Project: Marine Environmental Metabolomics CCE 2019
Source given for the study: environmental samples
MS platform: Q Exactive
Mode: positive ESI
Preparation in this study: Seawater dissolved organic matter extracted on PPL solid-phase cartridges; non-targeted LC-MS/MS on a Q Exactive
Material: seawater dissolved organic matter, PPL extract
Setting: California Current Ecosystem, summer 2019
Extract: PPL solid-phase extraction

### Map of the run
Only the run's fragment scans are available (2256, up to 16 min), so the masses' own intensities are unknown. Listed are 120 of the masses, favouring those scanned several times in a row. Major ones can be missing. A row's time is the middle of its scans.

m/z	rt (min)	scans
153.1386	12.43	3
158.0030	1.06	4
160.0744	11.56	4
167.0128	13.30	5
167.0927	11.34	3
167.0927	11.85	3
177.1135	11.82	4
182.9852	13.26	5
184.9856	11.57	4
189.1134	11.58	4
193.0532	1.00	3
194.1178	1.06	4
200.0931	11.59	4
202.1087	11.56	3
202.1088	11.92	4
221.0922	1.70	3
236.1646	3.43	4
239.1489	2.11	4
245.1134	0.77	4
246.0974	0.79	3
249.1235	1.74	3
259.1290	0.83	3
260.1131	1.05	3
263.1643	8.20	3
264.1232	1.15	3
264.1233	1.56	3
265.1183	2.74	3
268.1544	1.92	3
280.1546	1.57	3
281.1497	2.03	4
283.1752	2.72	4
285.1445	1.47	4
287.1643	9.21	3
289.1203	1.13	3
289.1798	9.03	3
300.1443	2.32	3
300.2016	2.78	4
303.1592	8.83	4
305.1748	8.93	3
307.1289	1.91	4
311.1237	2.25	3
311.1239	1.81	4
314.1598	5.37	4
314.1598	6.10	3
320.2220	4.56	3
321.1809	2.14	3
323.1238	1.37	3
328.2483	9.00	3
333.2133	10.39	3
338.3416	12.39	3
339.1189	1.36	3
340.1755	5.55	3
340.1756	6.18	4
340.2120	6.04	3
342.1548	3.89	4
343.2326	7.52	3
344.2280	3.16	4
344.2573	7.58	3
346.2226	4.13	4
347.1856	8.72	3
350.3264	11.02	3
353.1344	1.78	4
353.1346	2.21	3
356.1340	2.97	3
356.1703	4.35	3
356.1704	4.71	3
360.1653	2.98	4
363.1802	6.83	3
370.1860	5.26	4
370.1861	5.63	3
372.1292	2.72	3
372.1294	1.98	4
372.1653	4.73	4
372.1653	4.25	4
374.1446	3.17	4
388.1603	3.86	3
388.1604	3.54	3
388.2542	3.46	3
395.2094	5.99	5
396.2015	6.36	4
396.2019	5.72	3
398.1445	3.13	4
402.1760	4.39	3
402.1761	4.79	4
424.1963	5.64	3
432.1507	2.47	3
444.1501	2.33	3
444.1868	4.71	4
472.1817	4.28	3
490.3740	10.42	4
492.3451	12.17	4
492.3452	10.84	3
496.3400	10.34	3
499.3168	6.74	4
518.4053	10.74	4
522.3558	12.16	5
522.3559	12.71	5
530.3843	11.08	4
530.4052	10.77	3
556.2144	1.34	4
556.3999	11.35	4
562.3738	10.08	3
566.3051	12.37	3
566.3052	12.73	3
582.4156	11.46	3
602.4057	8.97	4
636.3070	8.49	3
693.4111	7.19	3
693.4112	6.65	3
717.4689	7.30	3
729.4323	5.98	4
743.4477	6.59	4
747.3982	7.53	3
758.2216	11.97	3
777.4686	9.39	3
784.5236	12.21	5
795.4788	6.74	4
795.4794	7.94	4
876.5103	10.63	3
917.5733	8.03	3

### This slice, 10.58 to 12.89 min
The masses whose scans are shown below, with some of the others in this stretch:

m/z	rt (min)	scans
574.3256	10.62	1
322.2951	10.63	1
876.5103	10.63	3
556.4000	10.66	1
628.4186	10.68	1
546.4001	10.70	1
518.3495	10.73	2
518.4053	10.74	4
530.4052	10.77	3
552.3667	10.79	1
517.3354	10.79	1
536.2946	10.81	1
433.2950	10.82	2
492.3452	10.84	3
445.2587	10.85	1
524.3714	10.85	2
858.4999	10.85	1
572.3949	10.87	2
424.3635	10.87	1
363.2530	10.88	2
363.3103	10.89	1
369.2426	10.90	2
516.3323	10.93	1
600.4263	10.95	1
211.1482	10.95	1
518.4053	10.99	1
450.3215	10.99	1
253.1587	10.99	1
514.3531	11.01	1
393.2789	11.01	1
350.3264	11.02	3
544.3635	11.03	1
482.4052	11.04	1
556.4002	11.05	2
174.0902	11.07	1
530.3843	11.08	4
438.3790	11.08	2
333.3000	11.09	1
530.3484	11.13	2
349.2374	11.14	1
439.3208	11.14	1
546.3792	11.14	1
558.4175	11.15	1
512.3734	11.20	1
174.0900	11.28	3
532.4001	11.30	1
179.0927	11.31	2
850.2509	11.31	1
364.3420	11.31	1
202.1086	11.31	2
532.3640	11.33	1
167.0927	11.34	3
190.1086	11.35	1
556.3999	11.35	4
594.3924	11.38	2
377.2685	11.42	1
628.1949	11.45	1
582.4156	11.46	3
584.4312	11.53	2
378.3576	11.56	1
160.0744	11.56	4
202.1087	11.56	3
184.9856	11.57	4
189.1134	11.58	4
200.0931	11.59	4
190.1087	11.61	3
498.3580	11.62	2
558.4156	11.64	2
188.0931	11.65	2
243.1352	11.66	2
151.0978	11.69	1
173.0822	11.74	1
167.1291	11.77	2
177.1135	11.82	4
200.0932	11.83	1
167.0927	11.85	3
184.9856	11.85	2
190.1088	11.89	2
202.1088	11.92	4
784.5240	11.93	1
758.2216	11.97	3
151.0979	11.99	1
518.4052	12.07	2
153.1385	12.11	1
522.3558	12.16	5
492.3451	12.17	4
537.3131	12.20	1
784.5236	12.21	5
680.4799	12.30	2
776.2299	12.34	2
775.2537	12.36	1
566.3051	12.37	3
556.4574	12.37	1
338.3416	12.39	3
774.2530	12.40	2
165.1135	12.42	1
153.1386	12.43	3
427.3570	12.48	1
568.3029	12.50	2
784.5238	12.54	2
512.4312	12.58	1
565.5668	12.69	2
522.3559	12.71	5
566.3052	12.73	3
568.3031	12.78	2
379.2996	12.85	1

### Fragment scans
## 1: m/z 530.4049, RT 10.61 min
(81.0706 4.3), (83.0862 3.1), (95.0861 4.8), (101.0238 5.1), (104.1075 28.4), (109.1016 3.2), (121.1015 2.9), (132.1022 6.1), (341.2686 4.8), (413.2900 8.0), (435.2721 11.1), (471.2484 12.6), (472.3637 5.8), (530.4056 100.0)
Ion formula probably C29H56NO7+. This scan alone may not settle the call.
Fragment ions: 530.4056 precursor | 472.3637 C26H50NO6+ (loss of C3H6O) | 413.2900 C23H41O6+ | 132.1022 C6H14NO2+ | 121.1015 C9H13+ | 109.1016 C8H13+ | 104.1075 C5H14NO+ | 101.0238 C4H5O3+ | 95.0861 C7H11+ | 83.0862 C6H11+ | 81.0706 C6H9+
Ranked candidates for C29H55NO7 [M+H]+: 0.20 CCCCCCCCCC=CCCCCCCCC(=O)OCC(O)COC(OCC[N+](C)(C)C)C(=O)[O-] | 0.80 other

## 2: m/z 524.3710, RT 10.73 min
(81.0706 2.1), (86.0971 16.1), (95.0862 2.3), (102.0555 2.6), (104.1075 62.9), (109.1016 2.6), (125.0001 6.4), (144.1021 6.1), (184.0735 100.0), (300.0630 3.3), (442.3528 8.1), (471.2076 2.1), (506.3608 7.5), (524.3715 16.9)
[M+H]+ of LPC 18:0, C26H54NO7P (rule-based lipid annotation). The spectrum gives chain length, not branching or attachment site.
Fragment ions: 524.3715 precursor | 506.3608 C26H53NO6P+ (loss of H2O) | 184.0735 C5H15NO4P+ | 144.1021 C7H14NO2+ | 125.0001 C2H6O4P+ | 104.1075 C5H14NO+ | 86.0971 C5H12N+

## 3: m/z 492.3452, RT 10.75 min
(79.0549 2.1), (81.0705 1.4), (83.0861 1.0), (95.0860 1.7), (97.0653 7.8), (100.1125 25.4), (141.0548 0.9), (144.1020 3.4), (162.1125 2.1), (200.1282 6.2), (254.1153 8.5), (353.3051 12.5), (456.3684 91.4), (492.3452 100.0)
Fragments with one fitting formula: 100.1125 C6H14N+, 97.0653 C6H9O+. No formula scored well. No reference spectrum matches.

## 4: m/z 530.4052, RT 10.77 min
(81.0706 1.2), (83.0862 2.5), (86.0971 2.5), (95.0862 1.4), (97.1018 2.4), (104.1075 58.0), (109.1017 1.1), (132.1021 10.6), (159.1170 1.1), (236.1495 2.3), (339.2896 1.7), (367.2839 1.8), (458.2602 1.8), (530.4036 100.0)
Candidate ion formulas, none certain: C29H56NO7+ 0.82. Under C29H56NO7+: assigned ions: 132.1021 C6H14NO2+, 104.1075 C5H14NO+, 97.1018 C7H13+, 86.0971 C5H12N+, 83.0862 C6H11+. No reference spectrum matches.

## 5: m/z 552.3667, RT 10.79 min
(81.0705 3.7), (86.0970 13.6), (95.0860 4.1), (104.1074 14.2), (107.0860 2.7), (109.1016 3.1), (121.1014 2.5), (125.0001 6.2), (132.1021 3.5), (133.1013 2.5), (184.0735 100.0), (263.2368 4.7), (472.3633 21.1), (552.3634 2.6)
Probably PC 19:0, C27H54NO8P, as [M+H]+.
Fragment ions: 552.3634 precursor | 184.0735 C5H15NO4P+ | 125.0001 C2H6O4P+ | 104.1074 C5H14NO+ | 95.0860 C7H11+ | 86.0970 C5H12N+

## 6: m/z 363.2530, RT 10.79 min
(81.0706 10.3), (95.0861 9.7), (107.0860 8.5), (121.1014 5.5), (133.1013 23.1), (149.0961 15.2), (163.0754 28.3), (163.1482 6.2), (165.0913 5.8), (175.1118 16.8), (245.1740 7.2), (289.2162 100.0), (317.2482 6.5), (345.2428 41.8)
Ion C22H35O4+, likely [M+H]+ of C22H34O4; structure open.
Fragment ions: 345.2428 C22H33O3+ (loss of H2O) | 317.2482 C21H33O2+ (loss of CH2O2) | 175.1118 C12H15O+ | 165.0913 C10H13O2+ | 163.1482 C12H19+ | 163.0754 C10H11O2+ | 149.0961 C10H13O+ | 121.1014 C9H13+ | 107.0860 C8H11+ | 95.0861 C7H11+ | 81.0706 C6H9+

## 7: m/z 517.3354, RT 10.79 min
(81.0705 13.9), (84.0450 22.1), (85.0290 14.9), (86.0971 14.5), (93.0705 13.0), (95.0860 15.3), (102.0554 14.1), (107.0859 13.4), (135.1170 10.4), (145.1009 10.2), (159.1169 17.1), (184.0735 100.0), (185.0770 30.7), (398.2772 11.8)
Fragments with one fitting formula: 159.1169 C12H15+, 135.1170 C10H15+, 107.0859 C8H11+, 102.0554 C4H8NO2+, 95.0860 C7H11+, 93.0705 C7H9+, 86.0971 C5H12N+, 85.0290 C4H5O2+, 84.0450 C4H6NO+, 81.0705 C6H9+. No formula scored well. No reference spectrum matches.

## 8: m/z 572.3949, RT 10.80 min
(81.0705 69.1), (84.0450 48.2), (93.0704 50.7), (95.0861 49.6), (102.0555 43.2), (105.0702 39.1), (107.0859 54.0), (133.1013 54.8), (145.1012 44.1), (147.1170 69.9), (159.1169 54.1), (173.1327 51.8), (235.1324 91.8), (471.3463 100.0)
Ion formula C34H54NO6+; adduct and structure open.
Fragment ions: 173.1327 C13H17+ | 159.1169 C12H15+ | 147.1170 C11H15+ | 107.0859 C8H11+ | 105.0702 C8H9+ | 102.0555 C4H8NO2+ | 95.0861 C7H11+ | 93.0704 C7H9+ | 84.0450 C4H6NO+ | 81.0705 C6H9+

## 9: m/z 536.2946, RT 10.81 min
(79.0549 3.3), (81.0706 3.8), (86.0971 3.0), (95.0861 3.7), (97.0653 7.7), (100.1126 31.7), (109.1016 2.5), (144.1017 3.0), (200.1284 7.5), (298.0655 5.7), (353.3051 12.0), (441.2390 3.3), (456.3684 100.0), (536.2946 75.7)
Fragments with one fitting formula: 100.1126 C6H14N+, 97.0653 C6H9O+. No formula scored well. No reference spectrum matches.

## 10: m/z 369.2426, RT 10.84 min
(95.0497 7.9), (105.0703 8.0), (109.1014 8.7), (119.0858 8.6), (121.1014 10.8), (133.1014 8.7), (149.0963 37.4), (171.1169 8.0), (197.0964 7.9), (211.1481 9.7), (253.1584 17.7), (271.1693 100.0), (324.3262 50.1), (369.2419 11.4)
Ion formula probably C24H33O3+.
Fragment ions: 369.2419 precursor | 271.1693 C18H23O2+ (loss of C6H10O) | 211.1481 C16H19+ | 197.0964 C14H13O+ | 171.1169 C13H15+ | 149.0963 C10H13O+ | 121.1014 C9H13+ | 119.0858 C9H11+ | 109.1014 C8H13+ | 105.0703 C8H9+ | 95.0497 C6H7O+

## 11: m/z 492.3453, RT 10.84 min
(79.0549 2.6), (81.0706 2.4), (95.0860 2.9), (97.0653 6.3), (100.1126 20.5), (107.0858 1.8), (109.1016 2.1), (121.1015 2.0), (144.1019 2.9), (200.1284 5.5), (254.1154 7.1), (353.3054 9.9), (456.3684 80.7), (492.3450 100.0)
Fragments with one fitting formula: 100.1126 C6H14N+, 97.0653 C6H9O+. No formula scored well. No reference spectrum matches.

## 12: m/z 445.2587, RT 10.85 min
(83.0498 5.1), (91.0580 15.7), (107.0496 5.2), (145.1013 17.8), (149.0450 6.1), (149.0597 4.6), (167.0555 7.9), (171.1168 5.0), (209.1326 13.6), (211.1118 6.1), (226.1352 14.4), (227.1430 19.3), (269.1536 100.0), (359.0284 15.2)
Ion C26H37O6+, likely [M+H]+ of C26H36O6; structure open.
Fragment ions: 269.1536 C18H21O2+ | 227.1430 C16H19O+ | 226.1352 C16H18O+• | 211.1118 C15H15O+ | 209.1326 C16H17+ | 171.1168 C13H15+ | 167.0555 C5H11O6+ | 149.0597 C9H9O2+ | 149.0450 C5H9O5+ | 107.0496 C7H7O+ | 83.0498 C5H7O+

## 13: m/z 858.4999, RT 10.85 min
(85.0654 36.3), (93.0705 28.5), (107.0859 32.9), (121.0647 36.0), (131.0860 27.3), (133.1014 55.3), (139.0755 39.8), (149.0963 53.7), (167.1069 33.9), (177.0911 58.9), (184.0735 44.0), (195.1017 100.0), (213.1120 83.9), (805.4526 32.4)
Fragments with one fitting formula: 149.0963 C10H13O+, 131.0860 C10H11+, 107.0859 C8H11+, 93.0705 C7H9+, 85.0654 C5H9O+. No formula scored well. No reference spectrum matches.

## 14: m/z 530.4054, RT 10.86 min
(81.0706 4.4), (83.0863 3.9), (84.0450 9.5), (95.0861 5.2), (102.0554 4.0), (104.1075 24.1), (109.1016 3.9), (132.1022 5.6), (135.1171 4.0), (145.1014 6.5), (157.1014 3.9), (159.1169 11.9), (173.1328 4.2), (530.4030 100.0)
Candidate ion formulas, none certain: C29H56NO7+ 0.88. Under C29H56NO7+: assigned ions: 173.1328 C13H17+, 159.1169 C12H15+, 157.1014 C12H13+, 135.1171 C10H15+, 132.1022 C6H14NO2+, 109.1016 C8H13+, 104.1075 C5H14NO+, 102.0554 C4H8NO2+, 95.0861 C7H11+, 84.0450 C4H6NO+, 83.0863 C6H11+, 81.0706 C6H9+. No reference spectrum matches.

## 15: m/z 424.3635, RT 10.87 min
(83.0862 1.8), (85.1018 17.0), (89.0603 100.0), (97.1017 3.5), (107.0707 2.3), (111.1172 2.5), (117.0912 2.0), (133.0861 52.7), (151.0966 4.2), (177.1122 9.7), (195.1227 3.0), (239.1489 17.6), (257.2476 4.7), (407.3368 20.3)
Likely Laureth-5, CCCCCCCCCCCCOCCOCCOCCOCCOCCO or a close isomer (C22H46O6, [M+NH4]+).
Fragment ions: 407.3368 C22H47O6+ (loss of NH3) | 239.1489 C10H23O6+ | 151.0966 C6H15O4+ | 85.1018 C6H13+

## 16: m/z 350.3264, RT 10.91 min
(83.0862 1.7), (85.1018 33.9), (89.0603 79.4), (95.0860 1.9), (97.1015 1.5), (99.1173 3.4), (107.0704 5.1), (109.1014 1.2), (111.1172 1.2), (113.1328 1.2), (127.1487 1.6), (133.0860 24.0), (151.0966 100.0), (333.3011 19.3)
Tentatively 2-[2-(2-tridecoxyethoxy)ethoxy]ethanol, CCCCCCCCCCCCCOCCOCCOCCO or a related isomer (C19H40O4, [M+NH4]+).
Fragment ions: 333.3011 C19H41O4+ (loss of NH3) | 151.0966 C6H15O4+ | 107.0704 C4H11O3+ | 85.1018 C6H13+

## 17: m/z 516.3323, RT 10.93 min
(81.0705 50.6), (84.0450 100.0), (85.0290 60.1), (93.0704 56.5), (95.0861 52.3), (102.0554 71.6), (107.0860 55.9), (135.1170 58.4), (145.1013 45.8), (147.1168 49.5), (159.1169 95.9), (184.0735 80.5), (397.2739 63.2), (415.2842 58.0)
The ion is best explained as C30H46NO6+.
Fragment ions: 397.2739 C26H37O3+ | 159.1169 C12H15+ | 147.1168 C11H15+ | 135.1170 C10H15+ | 107.0860 C8H11+ | 102.0554 C4H8NO2+ | 95.0861 C7H11+ | 93.0704 C7H9+ | 85.0290 C4H5O2+ | 84.0450 C4H6NO+ | 81.0705 C6H9+

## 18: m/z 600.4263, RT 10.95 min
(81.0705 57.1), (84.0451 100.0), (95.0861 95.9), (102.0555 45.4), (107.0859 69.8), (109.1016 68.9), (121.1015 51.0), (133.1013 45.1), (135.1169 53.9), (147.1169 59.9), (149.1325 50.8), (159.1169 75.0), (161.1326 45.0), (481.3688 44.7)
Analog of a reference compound (C=C(C)C1CCC2(C(=O)OCC(N)(CO)CO)CCC3(C)C(CCC4C5(C)CCC(OC(C)=O)C(C)(C)C5CCC43C)C12); mass difference -2.0157, -H2. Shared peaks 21, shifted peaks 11. Likely C36H57NO6, observed as [M+H]+. Treat the relationship as a lead only.
Fragment ions: 161.1326 C12H17+ | 159.1169 C12H15+ | 149.1325 C11H17+ | 147.1169 C11H15+ | 135.1169 C10H15+ | 121.1015 C9H13+ | 109.1016 C8H13+ | 107.0859 C8H11+ | 102.0555 C4H8NO2+ | 95.0861 C7H11+ | 81.0705 C6H9+

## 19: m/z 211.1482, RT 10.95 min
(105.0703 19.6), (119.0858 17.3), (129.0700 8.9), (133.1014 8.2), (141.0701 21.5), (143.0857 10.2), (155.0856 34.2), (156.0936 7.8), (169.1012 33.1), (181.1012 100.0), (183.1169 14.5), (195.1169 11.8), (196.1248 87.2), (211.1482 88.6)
Ion formula C16H19+; adduct and structure open.
Fragment ions: 211.1482 precursor | 196.1248 C15H16+• | 195.1169 C15H15+ (loss of CH4) | 183.1169 C14H15+ (loss of C2H4) | 181.1012 C14H13+ (loss of C2H6) | 169.1012 C13H13+ (loss of C3H6) | 155.0856 C12H11+ (loss of C4H8) | 143.0857 C11H11+ (loss of C5H8) | 141.0701 C11H9+ (loss of C5H10) | 129.0700 C10H9+ (loss of C6H10) | 119.0858 C9H11+ (loss of C7H8) | 105.0703 C8H9+

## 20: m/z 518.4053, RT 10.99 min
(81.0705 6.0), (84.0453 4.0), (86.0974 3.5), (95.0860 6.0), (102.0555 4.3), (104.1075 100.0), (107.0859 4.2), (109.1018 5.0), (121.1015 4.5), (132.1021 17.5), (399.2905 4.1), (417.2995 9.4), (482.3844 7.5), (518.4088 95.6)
Tentatively LDGCC 18:0, CCCCCCCCCCCCCCCCCC(=O)OCC(O)COC(OCC[N+](C)(C)C)C(=O)[O-] or a related isomer (C28H55NO7, [M+H]+).
Fragment ions: 518.4088 precursor | 482.3844 C28H52NO5+ (loss of 2 H2O) | 132.1021 C6H14NO2+ | 121.1015 C9H13+ | 109.1018 C8H13+ | 107.0859 C8H11+ | 104.1075 C5H14NO+ | 102.0555 C4H8NO2+ | 95.0860 C7H11+ | 81.0705 C6H9+

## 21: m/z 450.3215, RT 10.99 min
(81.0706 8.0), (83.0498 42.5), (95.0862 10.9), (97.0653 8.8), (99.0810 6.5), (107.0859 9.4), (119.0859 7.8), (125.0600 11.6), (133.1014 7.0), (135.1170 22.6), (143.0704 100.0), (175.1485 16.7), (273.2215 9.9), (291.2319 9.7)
Ion formula C26H44NO5+; adduct and structure open.
Fragment ions: 291.2319 C19H31O2+ | 273.2215 C19H29O+ | 175.1485 C13H19+ | 143.0704 C7H11O3+ | 135.1170 C10H15+ | 125.0600 C7H9O2+ | 119.0859 C9H11+ | 107.0859 C8H11+ | 99.0810 C6H11O+ | 97.0653 C6H9O+ | 95.0862 C7H11+ | 83.0498 C5H7O+ | 81.0706 C6H9+

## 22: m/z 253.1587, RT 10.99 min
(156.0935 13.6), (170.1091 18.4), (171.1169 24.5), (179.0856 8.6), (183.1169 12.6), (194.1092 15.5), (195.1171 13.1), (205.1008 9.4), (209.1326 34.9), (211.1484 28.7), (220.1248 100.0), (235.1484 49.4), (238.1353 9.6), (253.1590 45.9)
Ion formula C18H21O+; adduct and structure open.
Fragment ions: 253.1590 precursor | 235.1484 C18H19+ (loss of H2O) | 220.1248 C17H16+• | 211.1484 C16H19+ (loss of C2H2O) | 209.1326 C16H17+ (loss of C2H4O) | 195.1171 C15H15+ (loss of C3H6O) | 194.1092 C15H14+• | 183.1169 C14H15+ (loss of C4H6O) | 179.0856 C14H11+ (loss of C4H10O) | 171.1169 C13H15+ (loss of C5H6O) | 170.1091 C13H14+• | 156.0935 C12H12+•

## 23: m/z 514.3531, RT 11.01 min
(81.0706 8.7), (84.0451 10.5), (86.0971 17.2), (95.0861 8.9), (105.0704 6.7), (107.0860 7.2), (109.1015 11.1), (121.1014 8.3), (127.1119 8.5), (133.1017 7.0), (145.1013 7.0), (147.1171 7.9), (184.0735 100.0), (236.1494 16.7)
The ion is best explained as C31H48NO5+.
Fragment ions: 236.1494 C10H22NO5+ | 147.1171 C11H15+ | 127.1119 C8H15O+ | 121.1014 C9H13+ | 109.1015 C8H13+ | 107.0860 C8H11+ | 105.0704 C8H9+ | 95.0861 C7H11+ | 86.0971 C5H12N+ | 84.0451 C4H6NO+ | 81.0706 C6H9+

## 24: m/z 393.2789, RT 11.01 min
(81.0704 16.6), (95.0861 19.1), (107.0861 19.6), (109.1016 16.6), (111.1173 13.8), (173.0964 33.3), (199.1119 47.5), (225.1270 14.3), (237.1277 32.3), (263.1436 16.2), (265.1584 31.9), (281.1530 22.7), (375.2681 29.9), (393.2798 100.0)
Ion formula C27H37O2+; adduct and structure open.
Fragment ions: 393.2798 precursor | 263.1436 C19H19O+ | 237.1277 C17H17O+ | 199.1119 C14H15O+ | 173.0964 C12H13O+ | 111.1173 C8H15+ | 109.1016 C8H13+ | 107.0861 C8H11+ | 95.0861 C7H11+ | 81.0704 C6H9+

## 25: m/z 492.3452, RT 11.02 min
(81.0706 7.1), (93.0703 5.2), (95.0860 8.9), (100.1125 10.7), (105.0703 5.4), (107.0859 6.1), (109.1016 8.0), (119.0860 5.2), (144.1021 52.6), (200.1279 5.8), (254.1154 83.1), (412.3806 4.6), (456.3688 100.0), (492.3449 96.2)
Fragments with one fitting formula: 144.1021 C7H14NO2+, 119.0860 C9H11+, 109.1016 C8H13+, 107.0859 C8H11+, 105.0703 C8H9+, 100.1125 C6H14N+, 95.0860 C7H11+, 93.0703 C7H9+, 81.0706 C6H9+. No formula scored well. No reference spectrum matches.

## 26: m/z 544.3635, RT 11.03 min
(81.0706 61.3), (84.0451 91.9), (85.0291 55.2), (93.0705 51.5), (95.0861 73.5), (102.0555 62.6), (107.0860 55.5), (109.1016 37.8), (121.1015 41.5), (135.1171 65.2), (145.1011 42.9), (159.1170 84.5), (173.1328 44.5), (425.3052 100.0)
Ion formula probably C32H50NO6+.
Fragment ions: 425.3052 C28H41O3+ | 173.1328 C13H17+ | 159.1170 C12H15+ | 135.1171 C10H15+ | 121.1015 C9H13+ | 109.1016 C8H13+ | 107.0860 C8H11+ | 102.0555 C4H8NO2+ | 95.0861 C7H11+ | 93.0705 C7H9+ | 85.0291 C4H5O2+ | 84.0451 C4H6NO+ | 81.0706 C6H9+

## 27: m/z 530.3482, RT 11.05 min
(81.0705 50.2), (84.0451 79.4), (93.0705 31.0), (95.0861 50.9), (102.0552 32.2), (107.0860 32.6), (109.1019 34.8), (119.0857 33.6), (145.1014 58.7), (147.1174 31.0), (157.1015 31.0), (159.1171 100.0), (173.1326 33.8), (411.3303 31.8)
Ion formula C31H48NO6+; adduct and structure open.
Fragment ions: 173.1326 C13H17+ | 159.1171 C12H15+ | 157.1015 C12H13+ | 147.1174 C11H15+ | 119.0857 C9H11+ | 109.1019 C8H13+ | 107.0860 C8H11+ | 102.0552 C4H8NO2+ | 95.0861 C7H11+ | 93.0705 C7H9+ | 84.0451 C4H6NO+ | 81.0705 C6H9+

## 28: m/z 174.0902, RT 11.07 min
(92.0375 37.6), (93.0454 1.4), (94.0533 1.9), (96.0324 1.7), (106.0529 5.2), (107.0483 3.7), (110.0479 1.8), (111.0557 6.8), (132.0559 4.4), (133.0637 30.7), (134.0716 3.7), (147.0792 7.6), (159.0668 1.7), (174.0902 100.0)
Losses from the precursor: HCN to 147.0792. Fragments with one fitting formula: 134.0716 C7H8N3+, 132.0559 C7H6N3+. No formula scored well. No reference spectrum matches.

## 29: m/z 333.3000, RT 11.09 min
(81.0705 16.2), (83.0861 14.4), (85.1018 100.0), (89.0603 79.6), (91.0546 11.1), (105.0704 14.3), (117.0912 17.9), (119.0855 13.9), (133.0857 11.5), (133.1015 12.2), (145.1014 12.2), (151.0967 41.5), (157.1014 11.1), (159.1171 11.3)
Comes out with scan 16, and together they fit one molecule, C19H40O4, as [M+NH4]+ there and [M+H]+ here. Tentatively 2-[2-(2-tridecoxyethoxy)ethoxy]ethanol, CCCCCCCCCCCCCOCCOCCOCCO or a related isomer (C19H40O4, [M+H]+).
Fragment ions: 151.0967 C6H15O4+ | 119.0855 C9H11+ | 117.0912 C6H13O2+ | 105.0704 C8H9+ | 91.0546 C7H7+ | 85.1018 C6H13+ | 83.0861 C6H11+ | 81.0705 C6H9+
Ranked candidates for C19H40O4 [M+H]+: 0.17 2-[2-(2-tridecoxyethoxy)ethoxy]ethanol, CCCCCCCCCCCCCOCCOCCOCCO | 0.83 other

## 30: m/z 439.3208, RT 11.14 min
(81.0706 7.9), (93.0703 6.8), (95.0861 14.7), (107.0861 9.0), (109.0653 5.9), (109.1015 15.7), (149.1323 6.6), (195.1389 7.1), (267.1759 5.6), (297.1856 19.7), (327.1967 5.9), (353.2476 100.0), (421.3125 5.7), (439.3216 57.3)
Ion formula probably C29H43O3+.
Fragment ions: 439.3216 precursor | 421.3125 C29H41O2+ (loss of H2O) | 353.2476 C24H33O2+ (loss of C5H10O) | 327.1967 C21H27O3+ | 297.1856 C20H25O2+ | 267.1759 C19H23O+ | 195.1389 C12H19O2+ | 149.1323 C11H17+ | 109.1015 C8H13+ | 109.0653 C7H9O+ | 107.0861 C8H11+ | 95.0861 C7H11+ | 93.0703 C7H9+ | 81.0706 C6H9+

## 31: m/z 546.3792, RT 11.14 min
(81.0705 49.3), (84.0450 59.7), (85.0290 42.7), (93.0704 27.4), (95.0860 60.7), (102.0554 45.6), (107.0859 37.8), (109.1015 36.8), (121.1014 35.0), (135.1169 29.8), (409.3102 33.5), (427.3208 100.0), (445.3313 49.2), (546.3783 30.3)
Ion formula C32H52NO6+; adduct and structure open.
Fragment ions: 546.3783 precursor | 445.3313 C28H45O4+ | 427.3208 C28H43O3+ | 409.3102 C28H41O2+ | 135.1169 C10H15+ | 121.1014 C9H13+ | 109.1015 C8H13+ | 107.0859 C8H11+ | 102.0554 C4H8NO2+ | 95.0860 C7H11+ | 93.0704 C7H9+ | 85.0290 C4H5O2+ | 84.0450 C4H6NO+ | 81.0705 C6H9+

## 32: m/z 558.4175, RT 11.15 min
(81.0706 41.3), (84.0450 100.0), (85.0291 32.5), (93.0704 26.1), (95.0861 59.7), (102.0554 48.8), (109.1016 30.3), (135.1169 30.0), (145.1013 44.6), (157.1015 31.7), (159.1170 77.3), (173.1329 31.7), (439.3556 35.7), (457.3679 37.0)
Ion C34H56NO5+, likely [M+H]+ of C34H55NO5; structure open.
Fragment ions: 457.3679 C30H49O3+ | 173.1329 C13H17+ | 159.1170 C12H15+ | 157.1015 C12H13+ | 135.1169 C10H15+ | 109.1016 C8H13+ | 102.0554 C4H8NO2+ | 95.0861 C7H11+ | 93.0704 C7H9+ | 85.0291 C4H5O2+ | 84.0450 C4H6NO+ | 81.0706 C6H9+

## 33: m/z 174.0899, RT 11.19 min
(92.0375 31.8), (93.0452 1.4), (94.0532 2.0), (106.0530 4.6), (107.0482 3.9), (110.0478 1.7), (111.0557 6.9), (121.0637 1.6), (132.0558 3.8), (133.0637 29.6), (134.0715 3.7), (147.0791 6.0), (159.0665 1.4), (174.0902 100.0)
Losses from the precursor: HCN to 147.0791. Fragments with one fitting formula: 134.0715 C7H8N3+, 132.0558 C7H6N3+. No formula scored well. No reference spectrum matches.

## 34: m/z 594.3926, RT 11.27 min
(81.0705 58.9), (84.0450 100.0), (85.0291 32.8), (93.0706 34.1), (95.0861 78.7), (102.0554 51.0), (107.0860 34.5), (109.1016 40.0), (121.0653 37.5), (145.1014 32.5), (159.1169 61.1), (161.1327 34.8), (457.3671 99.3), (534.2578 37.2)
Fragments with one fitting formula: 161.1327 C12H17+, 159.1169 C12H15+, 121.0653 C8H9O+, 109.1016 C8H13+, 107.0860 C8H11+, 102.0554 C4H8NO2+, 95.0861 C7H11+, 93.0706 C7H9+, 85.0291 C4H5O2+, 84.0450 C4H6NO+, 81.0705 C6H9+. No formula scored well. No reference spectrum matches.

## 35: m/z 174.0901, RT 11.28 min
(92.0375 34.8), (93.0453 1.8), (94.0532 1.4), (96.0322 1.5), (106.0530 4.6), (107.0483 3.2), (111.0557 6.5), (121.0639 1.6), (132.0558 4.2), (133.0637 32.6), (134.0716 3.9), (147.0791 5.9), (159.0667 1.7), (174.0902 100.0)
Losses from the precursor: HCN to 147.0791. Fragments with one fitting formula: 134.0716 C7H8N3+, 132.0558 C7H6N3+. No formula scored well. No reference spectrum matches.

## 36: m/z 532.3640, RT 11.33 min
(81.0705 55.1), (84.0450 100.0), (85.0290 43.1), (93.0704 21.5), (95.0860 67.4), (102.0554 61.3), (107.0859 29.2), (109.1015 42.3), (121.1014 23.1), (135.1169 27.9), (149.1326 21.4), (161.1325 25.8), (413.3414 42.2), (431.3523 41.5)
Ion formula probably C31H50NO6+.
Fragment ions: 431.3523 C28H47O3+ | 161.1325 C12H17+ | 149.1326 C11H17+ | 135.1169 C10H15+ | 121.1014 C9H13+ | 109.1015 C8H13+ | 107.0859 C8H11+ | 102.0554 C4H8NO2+ | 95.0860 C7H11+ | 93.0704 C7H9+ | 85.0290 C4H5O2+ | 84.0450 C4H6NO+ | 81.0705 C6H9+

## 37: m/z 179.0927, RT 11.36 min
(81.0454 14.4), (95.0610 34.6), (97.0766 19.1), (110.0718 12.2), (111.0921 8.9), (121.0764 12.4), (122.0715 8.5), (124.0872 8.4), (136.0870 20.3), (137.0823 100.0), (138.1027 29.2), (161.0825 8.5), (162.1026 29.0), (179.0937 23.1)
Ion C8H11N4O+, likely [M+H]+ of C8H10N4O; structure open.
Fragment ions: 179.0937 precursor | 161.0825 C8H9N4+ (loss of H2O) | 137.0823 C6H9N4+ (loss of C2H2O) | 136.0870 C7H10N3+ (loss of HNCO) | 124.0872 C6H10N3+ (loss of C2HNO) | 122.0715 C6H8N3+ (loss of C2H3NO) | 121.0764 C7H9N2+ (loss of CH2N2O) | 111.0921 C6H11N2+ (loss of C2N2O) | 110.0718 C5H8N3+ (loss of C3H3NO) | 97.0766 C5H9N2+ (loss of C3H2N2O) | 95.0610 C5H7N2+ (loss of C3H4N2O) | 81.0454 C4H5N2+ (loss of C4H6N2O)

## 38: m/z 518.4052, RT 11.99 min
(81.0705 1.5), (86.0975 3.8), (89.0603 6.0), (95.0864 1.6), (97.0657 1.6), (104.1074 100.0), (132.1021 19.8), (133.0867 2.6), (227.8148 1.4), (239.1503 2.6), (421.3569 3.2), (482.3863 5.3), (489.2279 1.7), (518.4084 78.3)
Tentatively LDGCC 18:0, CCCCCCCCCCCCCCCCCC(=O)OCC(O)COC(OCC[N+](C)(C)C)C(=O)[O-] or a related isomer (C28H55NO7, [M+H]+).
Fragment ions: 518.4084 precursor | 482.3863 C28H52NO5+ (loss of 2 H2O) | 132.1021 C6H14NO2+ | 104.1074 C5H14NO+

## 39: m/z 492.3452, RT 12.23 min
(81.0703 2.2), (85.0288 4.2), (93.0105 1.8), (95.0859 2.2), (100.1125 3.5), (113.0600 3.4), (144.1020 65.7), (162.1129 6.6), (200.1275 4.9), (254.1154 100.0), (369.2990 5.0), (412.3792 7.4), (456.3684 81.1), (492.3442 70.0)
Fragments with one fitting formula: 162.1129 C7H16NO3+, 144.1020 C7H14NO2+. No formula scored well. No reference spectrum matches.

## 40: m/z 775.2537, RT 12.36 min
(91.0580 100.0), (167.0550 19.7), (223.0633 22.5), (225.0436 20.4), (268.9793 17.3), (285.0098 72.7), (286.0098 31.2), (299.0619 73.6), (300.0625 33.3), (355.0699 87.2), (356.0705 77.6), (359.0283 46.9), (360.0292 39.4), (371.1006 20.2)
Reads as siloxane background ion.

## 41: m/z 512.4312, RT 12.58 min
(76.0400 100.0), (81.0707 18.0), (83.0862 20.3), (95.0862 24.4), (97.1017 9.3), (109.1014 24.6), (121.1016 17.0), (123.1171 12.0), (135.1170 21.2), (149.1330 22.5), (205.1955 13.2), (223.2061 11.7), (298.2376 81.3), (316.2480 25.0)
Tentatively 2-(9-decanoyloxyoctadecanoylamino)acetic acid, CCCCCCCCCC(=O)OC(CCCCCCCCC)CCCCCCCC(=O)NCC(=O)O or a related isomer (C30H57NO5, [M+H]+).
Fragment ions: 223.2061 C15H27O+ | 205.1955 C15H25+ | 149.1330 C11H17+ | 135.1170 C10H15+ | 123.1171 C9H15+ | 121.1016 C9H13+ | 109.1014 C8H13+ | 97.1017 C7H13+ | 95.0862 C7H11+ | 83.0862 C6H11+ | 81.0707 C6H9+ | 76.0400 C2H6NO2+

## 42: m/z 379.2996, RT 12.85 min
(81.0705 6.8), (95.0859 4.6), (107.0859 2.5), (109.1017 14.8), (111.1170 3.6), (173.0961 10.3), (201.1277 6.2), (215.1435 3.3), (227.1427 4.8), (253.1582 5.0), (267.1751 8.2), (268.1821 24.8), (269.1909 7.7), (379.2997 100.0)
Ion formula C27H39O+; adduct and structure open.
Fragment ions: 379.2997 precursor | 269.1909 C19H25O+ | 267.1751 C19H23O+ | 215.1435 C15H19O+ | 201.1277 C14H17O+ | 173.0961 C12H13O+ | 111.1170 C8H15+ | 109.1017 C8H13+ | 107.0859 C8H11+ | 95.0859 C7H11+ | 81.0705 C6H9+

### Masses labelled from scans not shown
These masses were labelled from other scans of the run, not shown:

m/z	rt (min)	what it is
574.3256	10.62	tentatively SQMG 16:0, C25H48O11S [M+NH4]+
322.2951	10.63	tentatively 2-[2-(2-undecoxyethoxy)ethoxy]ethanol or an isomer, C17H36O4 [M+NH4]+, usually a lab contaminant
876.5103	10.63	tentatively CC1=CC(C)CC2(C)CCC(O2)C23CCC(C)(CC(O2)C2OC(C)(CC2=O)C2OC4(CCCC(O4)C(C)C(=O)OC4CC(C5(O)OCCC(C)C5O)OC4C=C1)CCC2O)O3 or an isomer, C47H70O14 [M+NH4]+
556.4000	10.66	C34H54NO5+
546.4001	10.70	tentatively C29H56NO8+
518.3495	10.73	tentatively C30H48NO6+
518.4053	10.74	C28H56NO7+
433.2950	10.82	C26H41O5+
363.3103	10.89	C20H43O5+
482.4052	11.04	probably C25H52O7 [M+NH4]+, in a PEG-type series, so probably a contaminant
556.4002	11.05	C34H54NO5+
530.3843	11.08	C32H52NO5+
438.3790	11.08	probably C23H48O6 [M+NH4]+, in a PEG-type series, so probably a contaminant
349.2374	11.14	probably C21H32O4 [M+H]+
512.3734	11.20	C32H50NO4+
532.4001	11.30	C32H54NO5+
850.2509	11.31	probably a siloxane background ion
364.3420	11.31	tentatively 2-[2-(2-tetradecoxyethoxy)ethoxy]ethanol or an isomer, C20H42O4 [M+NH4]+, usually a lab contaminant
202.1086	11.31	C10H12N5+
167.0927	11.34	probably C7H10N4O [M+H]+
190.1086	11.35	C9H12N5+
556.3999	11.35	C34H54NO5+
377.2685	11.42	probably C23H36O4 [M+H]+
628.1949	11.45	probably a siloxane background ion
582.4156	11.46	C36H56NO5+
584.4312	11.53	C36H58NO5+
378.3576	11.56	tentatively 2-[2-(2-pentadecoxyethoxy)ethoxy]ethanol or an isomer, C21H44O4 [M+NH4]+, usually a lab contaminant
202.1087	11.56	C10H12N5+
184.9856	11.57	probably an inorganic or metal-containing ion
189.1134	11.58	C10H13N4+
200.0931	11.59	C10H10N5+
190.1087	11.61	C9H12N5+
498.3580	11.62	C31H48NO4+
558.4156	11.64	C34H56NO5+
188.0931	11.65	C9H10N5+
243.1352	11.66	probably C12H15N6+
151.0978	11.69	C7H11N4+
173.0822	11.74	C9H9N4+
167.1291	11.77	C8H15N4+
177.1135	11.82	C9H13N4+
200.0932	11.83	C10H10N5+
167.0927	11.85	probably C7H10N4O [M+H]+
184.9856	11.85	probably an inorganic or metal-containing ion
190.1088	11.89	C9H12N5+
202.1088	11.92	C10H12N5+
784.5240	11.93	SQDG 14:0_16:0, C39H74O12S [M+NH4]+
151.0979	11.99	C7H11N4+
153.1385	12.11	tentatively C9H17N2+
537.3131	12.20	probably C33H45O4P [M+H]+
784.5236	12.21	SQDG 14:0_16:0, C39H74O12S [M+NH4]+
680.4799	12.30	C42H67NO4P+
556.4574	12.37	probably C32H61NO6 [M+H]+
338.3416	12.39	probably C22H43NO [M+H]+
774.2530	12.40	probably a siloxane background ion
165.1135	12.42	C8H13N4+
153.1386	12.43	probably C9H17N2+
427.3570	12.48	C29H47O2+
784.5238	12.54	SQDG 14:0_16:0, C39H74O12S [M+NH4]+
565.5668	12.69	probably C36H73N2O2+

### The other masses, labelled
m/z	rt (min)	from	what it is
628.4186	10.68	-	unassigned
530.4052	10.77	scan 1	tentatively C29H56NO7+
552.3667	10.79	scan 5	likely PC 19:0, C27H54NO8P [M+H]+
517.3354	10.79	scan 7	unassigned
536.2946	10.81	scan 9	unassigned
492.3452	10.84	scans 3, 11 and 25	unassigned
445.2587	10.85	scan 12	probably C26H36O6 [M+H]+
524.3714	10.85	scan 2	LPC 18:0, C26H54NO7P [M+H]+
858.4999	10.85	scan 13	unassigned
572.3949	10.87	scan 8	C34H54NO6+
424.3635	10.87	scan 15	likely Laureth-5 or an isomer, C22H46O6 [M+NH4]+, usually a lab contaminant
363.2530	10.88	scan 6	probably C22H34O4 [M+H]+
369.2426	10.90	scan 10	tentatively C24H33O3+
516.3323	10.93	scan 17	C30H46NO6+
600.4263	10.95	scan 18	probably C36H57NO6 [M+H]+
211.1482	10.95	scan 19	C16H19+
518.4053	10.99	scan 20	tentatively LDGCC 18:0 or an isomer, C28H55NO7 [M+H]+
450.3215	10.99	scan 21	C26H44NO5+
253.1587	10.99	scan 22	C18H21O+
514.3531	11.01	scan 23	C31H48NO5+
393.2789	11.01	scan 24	C27H37O2+
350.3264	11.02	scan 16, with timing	probably [M+NH4]+ of the molecule that gives 333.3000 (tentatively 2-[2-(2-tridecoxyethoxy)ethoxy]ethanol or an isomer), usually a lab contaminant
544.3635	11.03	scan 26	tentatively C32H50NO6+
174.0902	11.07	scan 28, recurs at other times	unassigned (perhaps background, or a peak's tail)
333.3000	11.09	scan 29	tentatively 2-[2-(2-tridecoxyethoxy)ethoxy]ethanol or an isomer, C19H40O4 [M+H]+, usually a lab contaminant
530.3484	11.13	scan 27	C31H48NO6+
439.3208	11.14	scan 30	tentatively C29H43O3+
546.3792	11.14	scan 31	C32H52NO6+
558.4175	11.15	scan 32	probably C34H55NO5 [M+H]+
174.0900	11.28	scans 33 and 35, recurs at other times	unassigned (perhaps background, or a peak's tail)
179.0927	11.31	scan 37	probably C8H10N4O [M+H]+
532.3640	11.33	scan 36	tentatively C31H50NO6+
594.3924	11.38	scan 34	unassigned
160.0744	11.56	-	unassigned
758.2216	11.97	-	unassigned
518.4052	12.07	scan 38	tentatively LDGCC 18:0 or an isomer, C28H55NO7 [M+H]+
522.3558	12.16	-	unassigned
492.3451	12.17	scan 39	unassigned
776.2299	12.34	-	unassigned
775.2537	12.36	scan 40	probably a siloxane background ion
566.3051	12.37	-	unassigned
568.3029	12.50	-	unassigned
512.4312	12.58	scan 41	tentatively 2-(9-decanoyloxyoctadecanoylamino)acetic acid or an isomer, C30H57NO5 [M+H]+
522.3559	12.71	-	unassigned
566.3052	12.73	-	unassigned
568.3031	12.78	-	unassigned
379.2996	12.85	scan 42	C27H39O+

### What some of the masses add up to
- At 11.09 min, 2 masses probably come from one molecule, tentatively 2-[2-(2-tridecoxyethoxy)ethoxy]ethanol or an isomer (C19H40O4), usually a lab contaminant: 333.3000 [M+H]+ and 350.3264 [M+NH4]+.